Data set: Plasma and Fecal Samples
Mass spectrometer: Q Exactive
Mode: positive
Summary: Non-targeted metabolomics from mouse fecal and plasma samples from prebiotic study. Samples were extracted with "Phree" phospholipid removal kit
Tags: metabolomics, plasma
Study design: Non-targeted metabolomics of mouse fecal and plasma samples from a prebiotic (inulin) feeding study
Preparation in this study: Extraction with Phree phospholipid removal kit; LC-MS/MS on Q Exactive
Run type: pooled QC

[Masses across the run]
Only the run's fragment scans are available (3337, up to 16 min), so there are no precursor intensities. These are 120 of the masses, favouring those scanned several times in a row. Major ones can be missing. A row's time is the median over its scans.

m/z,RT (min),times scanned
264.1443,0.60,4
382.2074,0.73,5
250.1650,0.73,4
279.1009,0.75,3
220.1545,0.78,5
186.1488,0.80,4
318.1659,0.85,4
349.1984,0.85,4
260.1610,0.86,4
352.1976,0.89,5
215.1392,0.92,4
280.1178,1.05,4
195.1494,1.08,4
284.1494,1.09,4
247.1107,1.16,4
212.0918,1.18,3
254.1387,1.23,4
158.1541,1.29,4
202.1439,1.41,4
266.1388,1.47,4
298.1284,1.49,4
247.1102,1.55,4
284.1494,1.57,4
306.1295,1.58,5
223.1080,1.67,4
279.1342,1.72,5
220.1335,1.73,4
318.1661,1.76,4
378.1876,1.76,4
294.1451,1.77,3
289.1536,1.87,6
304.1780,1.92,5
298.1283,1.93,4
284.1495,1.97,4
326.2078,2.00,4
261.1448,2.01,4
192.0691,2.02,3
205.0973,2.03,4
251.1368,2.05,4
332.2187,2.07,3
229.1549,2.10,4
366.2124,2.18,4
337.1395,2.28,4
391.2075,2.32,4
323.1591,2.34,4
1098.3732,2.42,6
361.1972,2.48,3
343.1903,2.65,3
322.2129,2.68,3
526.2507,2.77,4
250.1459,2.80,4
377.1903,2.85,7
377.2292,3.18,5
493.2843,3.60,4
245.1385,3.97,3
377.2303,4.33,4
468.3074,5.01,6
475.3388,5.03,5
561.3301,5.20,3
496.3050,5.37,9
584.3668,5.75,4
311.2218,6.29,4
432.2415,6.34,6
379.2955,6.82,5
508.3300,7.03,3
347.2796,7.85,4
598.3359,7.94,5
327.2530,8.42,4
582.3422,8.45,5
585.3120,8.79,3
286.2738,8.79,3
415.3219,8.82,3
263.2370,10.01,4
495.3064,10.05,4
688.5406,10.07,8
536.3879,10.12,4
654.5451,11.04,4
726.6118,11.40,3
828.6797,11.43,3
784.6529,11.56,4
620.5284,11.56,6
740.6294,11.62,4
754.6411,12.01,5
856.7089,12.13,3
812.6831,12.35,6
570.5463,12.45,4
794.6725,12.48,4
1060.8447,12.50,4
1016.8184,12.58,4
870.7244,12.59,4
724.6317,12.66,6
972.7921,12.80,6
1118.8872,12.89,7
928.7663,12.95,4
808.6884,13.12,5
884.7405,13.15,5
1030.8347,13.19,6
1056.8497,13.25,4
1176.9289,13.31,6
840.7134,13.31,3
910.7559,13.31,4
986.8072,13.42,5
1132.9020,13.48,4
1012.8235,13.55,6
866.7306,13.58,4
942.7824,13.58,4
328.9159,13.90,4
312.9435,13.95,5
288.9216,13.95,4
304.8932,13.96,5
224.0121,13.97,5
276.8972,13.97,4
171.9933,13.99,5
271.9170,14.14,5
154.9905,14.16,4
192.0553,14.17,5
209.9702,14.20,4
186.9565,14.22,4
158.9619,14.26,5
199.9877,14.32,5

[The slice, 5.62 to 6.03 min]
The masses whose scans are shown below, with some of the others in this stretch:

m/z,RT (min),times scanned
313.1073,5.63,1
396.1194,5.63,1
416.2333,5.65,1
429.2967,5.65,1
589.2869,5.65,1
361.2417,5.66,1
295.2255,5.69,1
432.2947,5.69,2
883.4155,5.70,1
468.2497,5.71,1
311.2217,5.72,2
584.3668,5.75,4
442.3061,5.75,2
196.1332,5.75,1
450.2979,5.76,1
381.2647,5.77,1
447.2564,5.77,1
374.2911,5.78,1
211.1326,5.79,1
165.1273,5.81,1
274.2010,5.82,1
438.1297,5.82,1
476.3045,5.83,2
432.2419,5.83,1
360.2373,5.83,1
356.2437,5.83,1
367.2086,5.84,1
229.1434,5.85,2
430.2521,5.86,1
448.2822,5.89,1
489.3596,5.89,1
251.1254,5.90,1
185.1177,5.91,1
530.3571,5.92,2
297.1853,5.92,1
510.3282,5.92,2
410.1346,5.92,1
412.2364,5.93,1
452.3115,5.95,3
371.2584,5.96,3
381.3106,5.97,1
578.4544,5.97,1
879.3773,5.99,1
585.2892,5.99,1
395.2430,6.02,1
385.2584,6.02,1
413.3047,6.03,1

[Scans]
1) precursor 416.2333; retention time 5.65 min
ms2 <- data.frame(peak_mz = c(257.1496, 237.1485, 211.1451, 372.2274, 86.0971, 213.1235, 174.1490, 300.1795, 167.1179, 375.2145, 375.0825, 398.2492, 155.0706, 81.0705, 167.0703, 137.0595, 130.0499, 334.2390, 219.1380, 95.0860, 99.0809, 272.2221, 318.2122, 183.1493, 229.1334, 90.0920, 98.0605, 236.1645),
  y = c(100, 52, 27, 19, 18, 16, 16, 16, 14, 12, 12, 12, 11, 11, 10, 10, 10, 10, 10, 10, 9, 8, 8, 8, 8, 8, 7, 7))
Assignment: Small ions: 155.0706 C8H11O3+, 130.0499 C5H8NO3+, 99.0809 C6H11O+, 98.0605 C5H8NO+, 95.0860 C7H11+, 90.0920 C4H12NO+, 86.0971 C5H12N+, 81.0705 C6H9+. Formula: undetermined. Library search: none.

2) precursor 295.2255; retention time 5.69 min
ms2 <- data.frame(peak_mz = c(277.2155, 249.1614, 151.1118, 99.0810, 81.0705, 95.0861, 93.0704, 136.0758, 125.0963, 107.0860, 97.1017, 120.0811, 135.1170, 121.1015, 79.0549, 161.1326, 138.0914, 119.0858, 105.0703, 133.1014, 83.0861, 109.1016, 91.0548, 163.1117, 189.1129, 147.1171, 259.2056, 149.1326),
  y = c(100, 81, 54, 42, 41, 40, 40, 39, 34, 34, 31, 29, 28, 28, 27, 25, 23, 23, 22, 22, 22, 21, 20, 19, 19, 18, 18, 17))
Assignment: Mass differences fit H2O to 277.2155, 2 H2O to 259.2056. Small ions: 161.1326 C12H17+, 151.1118 C10H15O+, 149.1326 C11H17+, 147.1171 C11H15+, 135.1170 C10H15+, 133.1014 C10H13+, 125.0963 C8H13O+, 121.1015 C9H13+, 119.0858 C9H11+, 109.1016 C8H13+, 107.0860 C8H11+, 105.0703 C8H9+, 99.0810 C6H11O+, 97.1017 C7H13+, 95.0861 C7H11+, 93.0704 C7H9+, 91.0548 C7H7+, 83.0861 C6H11+, 81.0705 C6H9+, 79.0549 C6H7+. Formula: undetermined. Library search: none.

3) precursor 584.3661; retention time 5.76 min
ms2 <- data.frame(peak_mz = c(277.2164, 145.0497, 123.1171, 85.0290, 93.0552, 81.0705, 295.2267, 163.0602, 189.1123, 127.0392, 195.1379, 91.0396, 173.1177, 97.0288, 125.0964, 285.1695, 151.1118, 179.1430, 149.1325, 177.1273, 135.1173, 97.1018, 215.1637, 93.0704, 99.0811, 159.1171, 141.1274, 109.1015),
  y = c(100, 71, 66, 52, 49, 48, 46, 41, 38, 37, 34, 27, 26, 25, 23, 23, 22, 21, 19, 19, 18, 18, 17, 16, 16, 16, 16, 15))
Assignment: C27H54NO12+; most likely C27H50O12 as [M+NH4]+. No structure assigned. Confidence 0.74.
Peak formulas, by exact mass: 295.2267: C18H31O3+; 285.1695: C15H25O5+; 277.2164: C18H29O2+; 215.1637: C12H23O3+; 195.1379: C12H19O2+; 189.1123: C9H17O4+; 179.1430: C12H19O+; 177.1273: C12H17O+; 173.1177: C9H17O3+; 163.0602: C6H11O5+; 159.1171: C12H15+; 151.1118: C10H15O+; 149.1325: C11H17+; 145.0497: C6H9O4+; 141.1274: C9H17O+; 135.1173: C10H15+; 127.0392: C6H7O3+; 125.0964: C8H13O+; 123.1171: C9H15+; 109.1015: C8H13+; 99.0811: C6H11O+; 97.1018: C7H13+; 97.0288: C5H5O2+; 93.0704: C7H9+; 93.0552: C3H9O3+; 91.0396: C3H7O3+; 85.0290: C4H5O2+; 81.0705: C6H9+

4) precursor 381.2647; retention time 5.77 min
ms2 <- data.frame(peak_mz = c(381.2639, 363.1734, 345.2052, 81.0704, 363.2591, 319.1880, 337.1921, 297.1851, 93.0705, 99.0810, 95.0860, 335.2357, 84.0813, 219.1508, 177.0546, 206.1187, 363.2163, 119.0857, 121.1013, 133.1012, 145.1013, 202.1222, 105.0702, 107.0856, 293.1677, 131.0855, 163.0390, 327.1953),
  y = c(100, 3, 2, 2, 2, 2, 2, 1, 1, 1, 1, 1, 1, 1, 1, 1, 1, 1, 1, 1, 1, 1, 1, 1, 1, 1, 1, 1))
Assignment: Small ions: 145.1013 C11H13+, 133.1012 C10H13+, 131.0855 C10H11+, 121.1013 C9H13+, 119.0857 C9H11+, 107.0856 C8H11+, 105.0702 C8H9+, 99.0810 C6H11O+, 95.0860 C7H11+, 93.0705 C7H9+, 84.0813 C5H10N+, 81.0704 C6H9+. Formula: undetermined. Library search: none.

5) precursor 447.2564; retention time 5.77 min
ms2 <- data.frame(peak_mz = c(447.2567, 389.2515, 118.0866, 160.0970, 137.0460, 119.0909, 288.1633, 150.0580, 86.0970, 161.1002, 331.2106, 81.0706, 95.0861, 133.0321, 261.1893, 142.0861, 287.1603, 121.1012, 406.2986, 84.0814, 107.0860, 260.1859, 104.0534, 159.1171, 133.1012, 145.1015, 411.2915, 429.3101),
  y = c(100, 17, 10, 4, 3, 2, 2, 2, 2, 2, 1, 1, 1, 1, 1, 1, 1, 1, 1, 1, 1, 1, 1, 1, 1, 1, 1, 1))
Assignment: Best ion formula, uncertain: C20H40NaO9+. This ion alone may not settle the call.

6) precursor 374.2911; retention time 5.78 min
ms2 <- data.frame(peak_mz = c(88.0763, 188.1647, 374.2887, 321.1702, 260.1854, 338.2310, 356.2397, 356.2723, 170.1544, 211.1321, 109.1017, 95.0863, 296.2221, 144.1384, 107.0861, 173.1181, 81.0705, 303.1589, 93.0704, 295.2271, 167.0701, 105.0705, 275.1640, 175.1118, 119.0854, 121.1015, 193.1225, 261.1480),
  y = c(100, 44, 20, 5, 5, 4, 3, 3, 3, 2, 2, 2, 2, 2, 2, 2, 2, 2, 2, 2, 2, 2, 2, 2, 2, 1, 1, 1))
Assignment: Best ion formula, uncertain: C20H40NO5+. Confidence 0.76.
Peak formulas, by exact mass: 374.2887: C20H40NO5+ precursor; 260.1854: C13H26NO4+ (loss of C7H14O); 188.1647: C10H22NO2+ (loss of C10H18O3); 88.0763: C4H10NO+

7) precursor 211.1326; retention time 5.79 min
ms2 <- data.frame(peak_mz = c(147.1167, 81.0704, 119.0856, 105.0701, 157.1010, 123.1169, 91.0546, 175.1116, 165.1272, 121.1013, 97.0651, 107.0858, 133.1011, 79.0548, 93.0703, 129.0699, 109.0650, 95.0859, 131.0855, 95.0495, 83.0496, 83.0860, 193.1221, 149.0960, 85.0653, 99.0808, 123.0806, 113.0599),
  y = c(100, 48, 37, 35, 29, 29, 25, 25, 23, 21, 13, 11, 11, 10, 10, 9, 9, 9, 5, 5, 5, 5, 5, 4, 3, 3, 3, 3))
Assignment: A weak lead: FA 12:2;O2, C12H20O4, [M+H-H2O]+. Confidence 0.50.
Peak formulas, by exact mass: 193.1221: C12H17O2+ (loss of H2O); 175.1116: C12H15O+ (loss of 2 H2O); 165.1272: C11H17O+ (loss of CH2O2); 157.1010: C12H13+ (loss of 3 H2O); 149.0960: C10H13O+ (loss of C2H6O2); 147.1167: C11H15+ (loss of CH2O2 + H2O); 133.1011: C10H13+ (loss of C2H6O3); 131.0855: C10H11+; 129.0699: C10H9+; 123.1169: C9H15+ (loss of C3H4O3); 121.1013: C9H13+ (loss of C3H6O3); 119.0856: C9H11+ (loss of C3H8O3); 109.0650: C7H9O+ (loss of C5H10O2); 107.0858: C8H11+ (loss of C4H8O3); 105.0701: C8H9+ (loss of C4H10O3); 97.0651: C6H9O+ (loss of C6H10O2); 95.0859: C7H11+ (loss of C5H8O3); 95.0495: C6H7O+ (loss of C6H12O2); 93.0703: C7H9+ (loss of C5H10O3); 91.0546: C7H7+ (loss of C5H12O3); 83.0860: C6H11+ (loss of C6H8O3); 83.0496: C5H7O+ (loss of C7H12O2); 81.0704: C6H9+ (loss of C6H10O3); 79.0548: C6H7+ (loss of C6H12O3)

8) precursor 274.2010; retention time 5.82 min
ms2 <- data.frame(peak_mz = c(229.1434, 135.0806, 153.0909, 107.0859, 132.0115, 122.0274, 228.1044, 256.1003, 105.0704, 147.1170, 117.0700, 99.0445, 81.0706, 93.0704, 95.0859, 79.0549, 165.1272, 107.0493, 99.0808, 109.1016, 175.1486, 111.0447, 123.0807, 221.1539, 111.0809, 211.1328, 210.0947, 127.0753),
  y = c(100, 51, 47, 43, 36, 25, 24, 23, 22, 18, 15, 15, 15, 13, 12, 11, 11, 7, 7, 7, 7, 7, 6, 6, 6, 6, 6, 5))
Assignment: Best ion formula, uncertain: C14H28NO4+. This scan alone may not settle the call. Confidence 0.79.
Peak formulas, by exact mass: 229.1434: C12H21O4+ (loss of C2H7N); 221.1539: C14H21O2+ (loss of 2 H2O + NH3); 211.1328: C12H19O3+; 175.1486: C13H19+; 165.1272: C11H17O+; 147.1170: C11H15+; 135.0806: C9H11O+; 127.0753: C7H11O2+ (loss of C7H17NO2); 123.0807: C8H11O+; 117.0700: C9H9+; 111.0809: C7H11O+ (loss of C7H17NO3); 111.0447: C6H7O2+; 109.1016: C8H13+ (loss of C6H15NO4); 107.0859: C8H11+; 107.0493: C7H7O+; 105.0704: C8H9+; 99.0808: C6H11O+ (loss of C8H17NO3); 99.0445: C5H7O2+ (loss of C9H21NO2); 95.0859: C7H11+ (loss of C7H17NO4); 93.0704: C7H9+; 81.0706: C6H9+ (loss of C8H19NO4); 79.0549: C6H7+

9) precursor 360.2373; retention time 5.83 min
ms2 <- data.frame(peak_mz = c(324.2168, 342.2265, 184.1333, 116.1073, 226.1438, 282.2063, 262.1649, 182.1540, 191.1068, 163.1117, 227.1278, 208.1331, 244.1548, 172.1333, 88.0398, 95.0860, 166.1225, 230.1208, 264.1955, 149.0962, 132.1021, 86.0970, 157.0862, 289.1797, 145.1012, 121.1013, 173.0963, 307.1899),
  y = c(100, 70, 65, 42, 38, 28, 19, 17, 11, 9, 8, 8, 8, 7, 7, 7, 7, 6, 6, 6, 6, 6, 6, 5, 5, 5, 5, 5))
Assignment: C18H34NO6+; most likely C18H33NO6 as [M+H]+. No structure assigned. This scan alone may not settle the call. Confidence 0.80.
Peak formulas, by exact mass: 342.2265: C18H32NO5+ (loss of H2O); 324.2168: C18H30NO4+ (loss of 2 H2O); 307.1899: C18H27O4+ (loss of 2 H2O + NH3); 289.1797: C18H25O3+; 282.2063: C16H28NO3+ (loss of C2H6O3); 264.1955: C16H26NO2+; 262.1649: C12H24NO5+ (loss of C6H10O); 244.1548: C12H22NO4+ (loss of C6H12O2); 227.1278: C12H19O4+ (loss of C6H15NO2); 226.1438: C12H20NO3+ (loss of C6H14O3); 191.1068: C12H15O2+; 184.1333: C10H18NO2+ (loss of C8H16O4); 182.1540: C11H20NO+ (loss of C7H14O5); 173.0963: C12H13O+; 172.1333: C9H18NO2+ (loss of C9H16O4); 166.1225: C10H16NO+ (loss of C8H18O5); 163.1117: C11H15O+; 157.0862: C8H13O3+; 149.0962: C10H13O+; 145.1012: C11H13+; 132.1021: C6H14NO2+; 121.1013: C9H13+; 116.1073: C6H14NO+; 95.0860: C7H11+; 88.0398: C3H6NO2+; 86.0970: C5H12N+

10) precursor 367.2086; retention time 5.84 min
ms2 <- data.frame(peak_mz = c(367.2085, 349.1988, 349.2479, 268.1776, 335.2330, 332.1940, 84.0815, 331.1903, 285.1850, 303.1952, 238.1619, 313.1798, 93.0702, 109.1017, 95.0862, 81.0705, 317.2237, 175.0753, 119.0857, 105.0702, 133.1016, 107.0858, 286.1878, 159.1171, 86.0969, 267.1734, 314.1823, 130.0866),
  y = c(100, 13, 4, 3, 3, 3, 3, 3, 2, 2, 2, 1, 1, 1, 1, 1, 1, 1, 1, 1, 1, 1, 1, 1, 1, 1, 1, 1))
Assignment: Mass differences fit H2O to 349.1988. Small ions: 159.1171 C12H15+, 133.1016 C10H13+, 130.0866 C6H12NO2+, 119.0857 C9H11+, 109.1017 C8H13+, 107.0858 C8H11+, 105.0702 C8H9+, 95.0862 C7H11+, 93.0702 C7H9+, 86.0969 C5H12N+, 84.0815 C5H10N+, 81.0705 C6H9+. Formula: undetermined. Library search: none.

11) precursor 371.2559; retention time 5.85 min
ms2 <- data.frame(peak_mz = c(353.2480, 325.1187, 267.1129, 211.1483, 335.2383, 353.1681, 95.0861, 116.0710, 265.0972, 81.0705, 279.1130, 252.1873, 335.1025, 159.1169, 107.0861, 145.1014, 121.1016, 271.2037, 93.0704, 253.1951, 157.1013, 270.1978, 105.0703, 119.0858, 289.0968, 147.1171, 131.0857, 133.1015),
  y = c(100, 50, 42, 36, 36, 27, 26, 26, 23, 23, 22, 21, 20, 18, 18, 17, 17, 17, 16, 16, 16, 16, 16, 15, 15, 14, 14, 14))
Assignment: Small ions: 159.1169 C12H15+, 157.1013 C12H13+, 147.1171 C11H15+, 145.1014 C11H13+, 133.1015 C10H13+, 131.0857 C10H11+, 121.1016 C9H13+, 119.0858 C9H11+, 116.0710 C5H10NO2+, 107.0861 C8H11+, 105.0703 C8H9+, 95.0861 C7H11+, 93.0704 C7H9+, 81.0705 C6H9+. Formula: undetermined. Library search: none.

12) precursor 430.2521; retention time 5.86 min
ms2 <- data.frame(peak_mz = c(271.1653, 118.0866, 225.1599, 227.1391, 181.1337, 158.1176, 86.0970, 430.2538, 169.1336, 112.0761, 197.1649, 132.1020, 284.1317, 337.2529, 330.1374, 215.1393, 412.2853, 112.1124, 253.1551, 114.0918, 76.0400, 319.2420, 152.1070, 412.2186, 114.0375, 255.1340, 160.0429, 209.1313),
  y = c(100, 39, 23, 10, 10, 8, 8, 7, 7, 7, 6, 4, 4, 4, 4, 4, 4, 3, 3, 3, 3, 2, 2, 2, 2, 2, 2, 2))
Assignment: Small ions: 158.1176 C8H16NO2+, 118.0866 C5H12NO2+, 112.0761 C6H10NO+, 86.0970 C5H12N+. Formula: undetermined. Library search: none.

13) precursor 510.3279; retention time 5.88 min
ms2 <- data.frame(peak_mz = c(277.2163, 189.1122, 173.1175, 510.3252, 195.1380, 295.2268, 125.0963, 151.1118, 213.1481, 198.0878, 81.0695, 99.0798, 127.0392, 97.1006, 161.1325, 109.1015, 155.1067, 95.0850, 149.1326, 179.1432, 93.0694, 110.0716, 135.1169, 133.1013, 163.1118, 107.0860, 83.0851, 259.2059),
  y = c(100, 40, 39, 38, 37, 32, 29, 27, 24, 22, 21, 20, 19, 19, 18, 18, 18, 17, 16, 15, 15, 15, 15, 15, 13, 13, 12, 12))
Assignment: C24H48NO10+; most likely C24H44O10 as [M+NH4]+. No structure assigned. Confidence 0.87.
Peak formulas, by exact mass: 510.3252: C24H48NO10+ precursor; 277.2163: C18H29O2+; 259.2059: C18H27O+; 213.1481: C12H21O3+; 195.1380: C12H19O2+; 189.1122: C9H17O4+; 179.1432: C12H19O+; 173.1175: C9H17O3+; 163.1118: C11H15O+; 161.1325: C12H17+; 155.1067: C9H15O2+; 151.1118: C10H15O+; 149.1326: C11H17+; 135.1169: C10H15+; 133.1013: C10H13+; 127.0392: C6H7O3+; 125.0963: C8H13O+; 109.1015: C8H13+; 107.0860: C8H11+; 99.0798: C6H11O+; 97.1006: C7H13+; 95.0850: C7H11+; 93.0694: C7H9+; 83.0851: C6H11+; 81.0695: C6H9+

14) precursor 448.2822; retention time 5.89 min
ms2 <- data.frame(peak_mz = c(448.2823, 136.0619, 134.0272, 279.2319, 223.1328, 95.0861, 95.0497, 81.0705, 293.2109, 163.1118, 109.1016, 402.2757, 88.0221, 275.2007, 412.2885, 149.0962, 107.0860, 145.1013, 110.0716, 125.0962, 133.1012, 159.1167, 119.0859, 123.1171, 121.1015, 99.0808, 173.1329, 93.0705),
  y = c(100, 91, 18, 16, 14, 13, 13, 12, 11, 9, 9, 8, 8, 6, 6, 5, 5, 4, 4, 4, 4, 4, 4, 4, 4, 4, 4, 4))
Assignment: Small ions: 149.0962 C10H13O+, 136.0619 C5H6N5+, 109.1016 C8H13+, 107.0860 C8H11+, 95.0861 C7H11+, 95.0497 C6H7O+, 81.0705 C6H9+. Formula: undetermined. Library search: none.

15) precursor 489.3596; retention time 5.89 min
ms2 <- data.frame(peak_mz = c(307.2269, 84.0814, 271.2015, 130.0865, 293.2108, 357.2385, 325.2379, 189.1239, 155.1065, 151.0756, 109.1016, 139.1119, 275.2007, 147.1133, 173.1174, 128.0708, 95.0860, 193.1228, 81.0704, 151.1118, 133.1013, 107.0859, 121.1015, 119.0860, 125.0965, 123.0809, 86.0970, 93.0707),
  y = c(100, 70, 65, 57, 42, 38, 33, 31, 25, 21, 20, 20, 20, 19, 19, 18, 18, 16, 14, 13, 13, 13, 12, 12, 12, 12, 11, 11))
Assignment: Small ions: 173.1174 C9H17O3+, 151.1118 C10H15O+, 147.1133 C6H15N2O2+, 139.1119 C9H15O+, 133.1013 C10H13+, 130.0865 C6H12NO2+, 128.0708 C6H10NO2+, 125.0965 C8H13O+, 123.0809 C8H11O+, 121.1015 C9H13+, 119.0860 C9H11+, 109.1016 C8H13+, 107.0859 C8H11+, 95.0860 C7H11+, 93.0707 C7H9+, 86.0970 C5H12N+, 84.0814 C5H10N+, 81.0704 C6H9+. Formula: undetermined. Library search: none.

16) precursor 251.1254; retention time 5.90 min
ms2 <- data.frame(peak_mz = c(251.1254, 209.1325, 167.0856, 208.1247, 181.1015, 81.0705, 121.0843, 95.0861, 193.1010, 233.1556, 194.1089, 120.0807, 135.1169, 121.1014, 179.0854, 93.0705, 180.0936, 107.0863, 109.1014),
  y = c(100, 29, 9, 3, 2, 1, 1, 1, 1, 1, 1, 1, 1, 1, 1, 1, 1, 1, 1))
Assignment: Ion formula C12H20NaO4+; adduct and structure open. This ion alone may not settle the call.

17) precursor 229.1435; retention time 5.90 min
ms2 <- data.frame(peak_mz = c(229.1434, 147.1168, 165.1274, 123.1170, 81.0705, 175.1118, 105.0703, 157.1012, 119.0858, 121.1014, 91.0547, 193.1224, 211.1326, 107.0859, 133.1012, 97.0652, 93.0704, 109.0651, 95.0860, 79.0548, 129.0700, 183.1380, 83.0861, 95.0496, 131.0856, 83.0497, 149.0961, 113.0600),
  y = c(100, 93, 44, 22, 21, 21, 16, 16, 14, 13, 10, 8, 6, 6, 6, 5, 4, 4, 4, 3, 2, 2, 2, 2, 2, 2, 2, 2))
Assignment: Elutes with scan 7, and the two masses fit one molecule, C12H20O4, as [M+H-H2O]+ there and [M+H]+ here. [M+H]+ of C12H20O4. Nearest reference: FA 12:2;O2; the fit is partial. Belongs to fatty acid.
Peak formulas, by exact mass: 229.1434: C12H21O4+ precursor; 193.1224: C12H17O2+ (loss of 2 H2O); 183.1380: C11H19O2+ (loss of CH2O2); 175.1118: C12H15O+ (loss of 3 H2O); 165.1274: C11H17O+ (loss of CH2O2 + H2O); 157.1012: C12H13+; 147.1168: C11H15+; 133.1012: C10H13+; 129.0700: C10H9+; 123.1170: C9H15+ (loss of C3H6O4); 121.1014: C9H13+ (loss of C3H8O4); 119.0858: C9H11+; 113.0600: C6H9O2+ (loss of C6H12O2); 109.0651: C7H9O+ (loss of C5H12O3); 107.0859: C8H11+ (loss of C4H10O4); 105.0703: C8H9+; 97.0652: C6H9O+ (loss of C6H12O3); 95.0860: C7H11+ (loss of C5H10O4); 95.0496: C6H7O+ (loss of C6H14O3); 93.0704: C7H9+ (loss of C5H12O4); 91.0547: C7H7+; 83.0861: C6H11+ (loss of C6H10O4); 83.0497: C5H7O+ (loss of C7H14O3); 81.0705: C6H9+ (loss of C6H12O4); 79.0548: C6H7+ (loss of C6H14O4)

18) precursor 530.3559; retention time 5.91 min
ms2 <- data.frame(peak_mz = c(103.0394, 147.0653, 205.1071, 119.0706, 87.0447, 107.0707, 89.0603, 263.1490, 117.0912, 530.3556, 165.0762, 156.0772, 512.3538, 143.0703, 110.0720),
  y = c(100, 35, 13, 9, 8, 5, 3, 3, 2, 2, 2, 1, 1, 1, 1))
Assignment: Small ions: 119.0706 C5H11O3+, 103.0394 C4H7O3+, 87.0447 C4H7O2+. Formula candidates: C28H49N3NaO5+ 0.14. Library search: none.

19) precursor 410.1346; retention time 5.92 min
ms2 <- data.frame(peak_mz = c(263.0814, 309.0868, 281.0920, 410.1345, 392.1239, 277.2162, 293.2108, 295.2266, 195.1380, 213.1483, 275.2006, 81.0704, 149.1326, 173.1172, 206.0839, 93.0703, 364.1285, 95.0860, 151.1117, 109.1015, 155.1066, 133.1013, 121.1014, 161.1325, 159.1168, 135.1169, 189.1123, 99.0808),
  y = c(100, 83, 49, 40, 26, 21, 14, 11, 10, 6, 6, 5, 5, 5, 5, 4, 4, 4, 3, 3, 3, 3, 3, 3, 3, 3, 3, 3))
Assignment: C21H20N3O6+; most likely C21H19N3O6 as [M+H]+. No structure assigned. Confidence 0.77.
Peak formulas, by exact mass: 410.1345: C21H20N3O6+ precursor; 392.1239: C21H18N3O5+ (loss of H2O); 364.1285: C20H18N3O4+ (loss of CH2O2); 309.0868: C17H13N2O4+ (loss of C4H7NO2); 281.0920: C16H13N2O3+ (loss of C5H7NO3); 263.0814: C16H11N2O2+ (loss of C5H9NO4); 93.0703: C7H9+; 81.0704: C6H9+
Structure candidates for C21H19N3O6 [M+H]+, most likely first: CC(O)C(NC(=O)c1cc2c([nH]c3ccccc32)c(-c2ccc(CO)o2)n1)C(=O)O (in silico) 0.15; none of these 0.85

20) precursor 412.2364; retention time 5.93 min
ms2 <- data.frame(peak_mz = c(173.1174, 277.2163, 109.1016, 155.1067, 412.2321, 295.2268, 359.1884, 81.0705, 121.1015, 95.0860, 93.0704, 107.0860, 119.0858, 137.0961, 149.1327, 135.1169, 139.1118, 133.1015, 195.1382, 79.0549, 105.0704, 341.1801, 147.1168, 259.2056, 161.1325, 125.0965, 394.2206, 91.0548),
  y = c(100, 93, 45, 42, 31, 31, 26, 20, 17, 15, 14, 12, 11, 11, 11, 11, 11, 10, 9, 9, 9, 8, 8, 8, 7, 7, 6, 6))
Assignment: C18H38NO7S+; most likely C18H34O7S as [M+NH4]+. No structure assigned. Confidence 0.77.
Peak formulas, by exact mass: 412.2321: C18H38NO7S+ precursor; 359.1884: C18H31O5S+ (loss of 2 H2O + NH3); 341.1801: C18H29O4S+; 195.1382: C12H19O2+; 173.1174: C9H17O3+; 161.1325: C12H17+; 155.1067: C9H15O2+; 149.1327: C11H17+; 147.1168: C11H15+; 139.1118: C9H15O+; 137.0961: C9H13O+; 135.1169: C10H15+; 133.1015: C10H13+; 125.0965: C8H13O+; 121.1015: C9H13+; 119.0858: C9H11+; 109.1016: C8H13+; 107.0860: C8H11+; 105.0704: C8H9+; 95.0860: C7H11+; 93.0704: C7H9+; 91.0548: C7H7+; 81.0705: C6H9+; 79.0549: C6H7+

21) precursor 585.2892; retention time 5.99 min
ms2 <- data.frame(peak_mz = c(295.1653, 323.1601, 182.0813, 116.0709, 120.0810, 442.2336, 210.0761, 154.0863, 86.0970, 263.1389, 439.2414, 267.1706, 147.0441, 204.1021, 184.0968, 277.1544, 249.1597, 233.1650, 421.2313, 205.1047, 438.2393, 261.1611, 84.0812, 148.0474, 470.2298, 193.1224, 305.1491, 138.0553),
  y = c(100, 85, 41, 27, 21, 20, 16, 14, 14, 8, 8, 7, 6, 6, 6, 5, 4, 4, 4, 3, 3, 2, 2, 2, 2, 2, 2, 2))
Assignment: C30H41N4O8+; most likely C30H40N4O8 as [M+H]+. No structure assigned. Confidence 0.75.
Peak formulas, by exact mass: 442.2336: C24H32N3O5+ (loss of C6H9NO3); 323.1601: C16H23N2O5+; 295.1653: C15H23N2O4+; 277.1544: C15H21N2O3+; 267.1706: C14H23N2O3+; 263.1389: C14H19N2O3+; 249.1597: C14H21N2O2+; 233.1650: C14H21N2O+; 210.0761: C10H12NO4+; 204.1021: C12H14NO2+; 184.0968: C9H14NO3+; 182.0813: C9H12NO3+; 154.0863: C8H12NO2+; 147.0441: C9H7O2+; 120.0810: C8H10N+; 116.0709: C5H10NO2+; 86.0970: C5H12N+

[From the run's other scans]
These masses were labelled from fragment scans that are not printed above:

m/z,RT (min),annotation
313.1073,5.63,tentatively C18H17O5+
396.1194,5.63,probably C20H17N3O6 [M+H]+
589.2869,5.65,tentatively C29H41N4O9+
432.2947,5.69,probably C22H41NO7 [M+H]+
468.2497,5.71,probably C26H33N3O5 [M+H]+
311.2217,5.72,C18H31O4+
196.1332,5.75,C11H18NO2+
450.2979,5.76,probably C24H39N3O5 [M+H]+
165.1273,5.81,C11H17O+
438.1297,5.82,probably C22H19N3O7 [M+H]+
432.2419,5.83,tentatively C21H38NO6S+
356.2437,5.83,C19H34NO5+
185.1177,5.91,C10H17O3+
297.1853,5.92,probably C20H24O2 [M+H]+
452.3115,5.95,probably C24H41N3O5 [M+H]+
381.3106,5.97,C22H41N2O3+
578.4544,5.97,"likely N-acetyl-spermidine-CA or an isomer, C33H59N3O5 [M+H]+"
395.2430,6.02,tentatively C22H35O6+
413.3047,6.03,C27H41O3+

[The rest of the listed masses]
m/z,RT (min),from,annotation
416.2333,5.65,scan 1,unassigned
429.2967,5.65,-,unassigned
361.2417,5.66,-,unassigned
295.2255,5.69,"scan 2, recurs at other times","unassigned (perhaps background, or a peak's tail)"
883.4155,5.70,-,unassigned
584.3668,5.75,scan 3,probably C27H50O12 [M+NH4]+
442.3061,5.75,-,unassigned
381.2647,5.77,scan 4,unassigned
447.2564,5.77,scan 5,tentatively C20H40NaO9+
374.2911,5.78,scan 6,tentatively C20H40NO5+
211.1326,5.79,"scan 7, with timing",probably [M+H-H2O]+ of the molecule that gives 229.1434 (tentatively FA 12:2;O2 or an isomer)
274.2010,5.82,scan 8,tentatively C14H28NO4+
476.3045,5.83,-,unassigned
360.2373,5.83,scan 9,probably C18H33NO6 [M+H]+
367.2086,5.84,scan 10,unassigned
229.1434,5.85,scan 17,"tentatively FA 12:2;O2 or an isomer, C12H20O4 [M+H]+"
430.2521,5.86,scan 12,unassigned
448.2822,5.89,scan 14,unassigned
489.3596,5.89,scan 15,unassigned
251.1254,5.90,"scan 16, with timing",probably [M+Na]+ of the molecule that gives 229.1434 (tentatively FA 12:2;O2 or an isomer)
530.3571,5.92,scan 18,unassigned
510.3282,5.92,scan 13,probably C24H44O10 [M+NH4]+
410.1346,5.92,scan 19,probably C21H19N3O6 [M+H]+
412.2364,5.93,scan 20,probably C18H34O7S [M+NH4]+
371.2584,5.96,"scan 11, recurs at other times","unassigned (perhaps background, or a peak's tail)"
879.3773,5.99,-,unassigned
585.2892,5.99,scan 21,probably C30H40N4O8 [M+H]+
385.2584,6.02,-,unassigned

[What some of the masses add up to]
- At 5.85 min, 3 masses probably come from one molecule, tentatively FA 12:2;O2 or an isomer (C12H20O4): 229.1434 [M+H]+, 251.1254 [M+Na]+ and 211.1326 [M+H-H2O]+.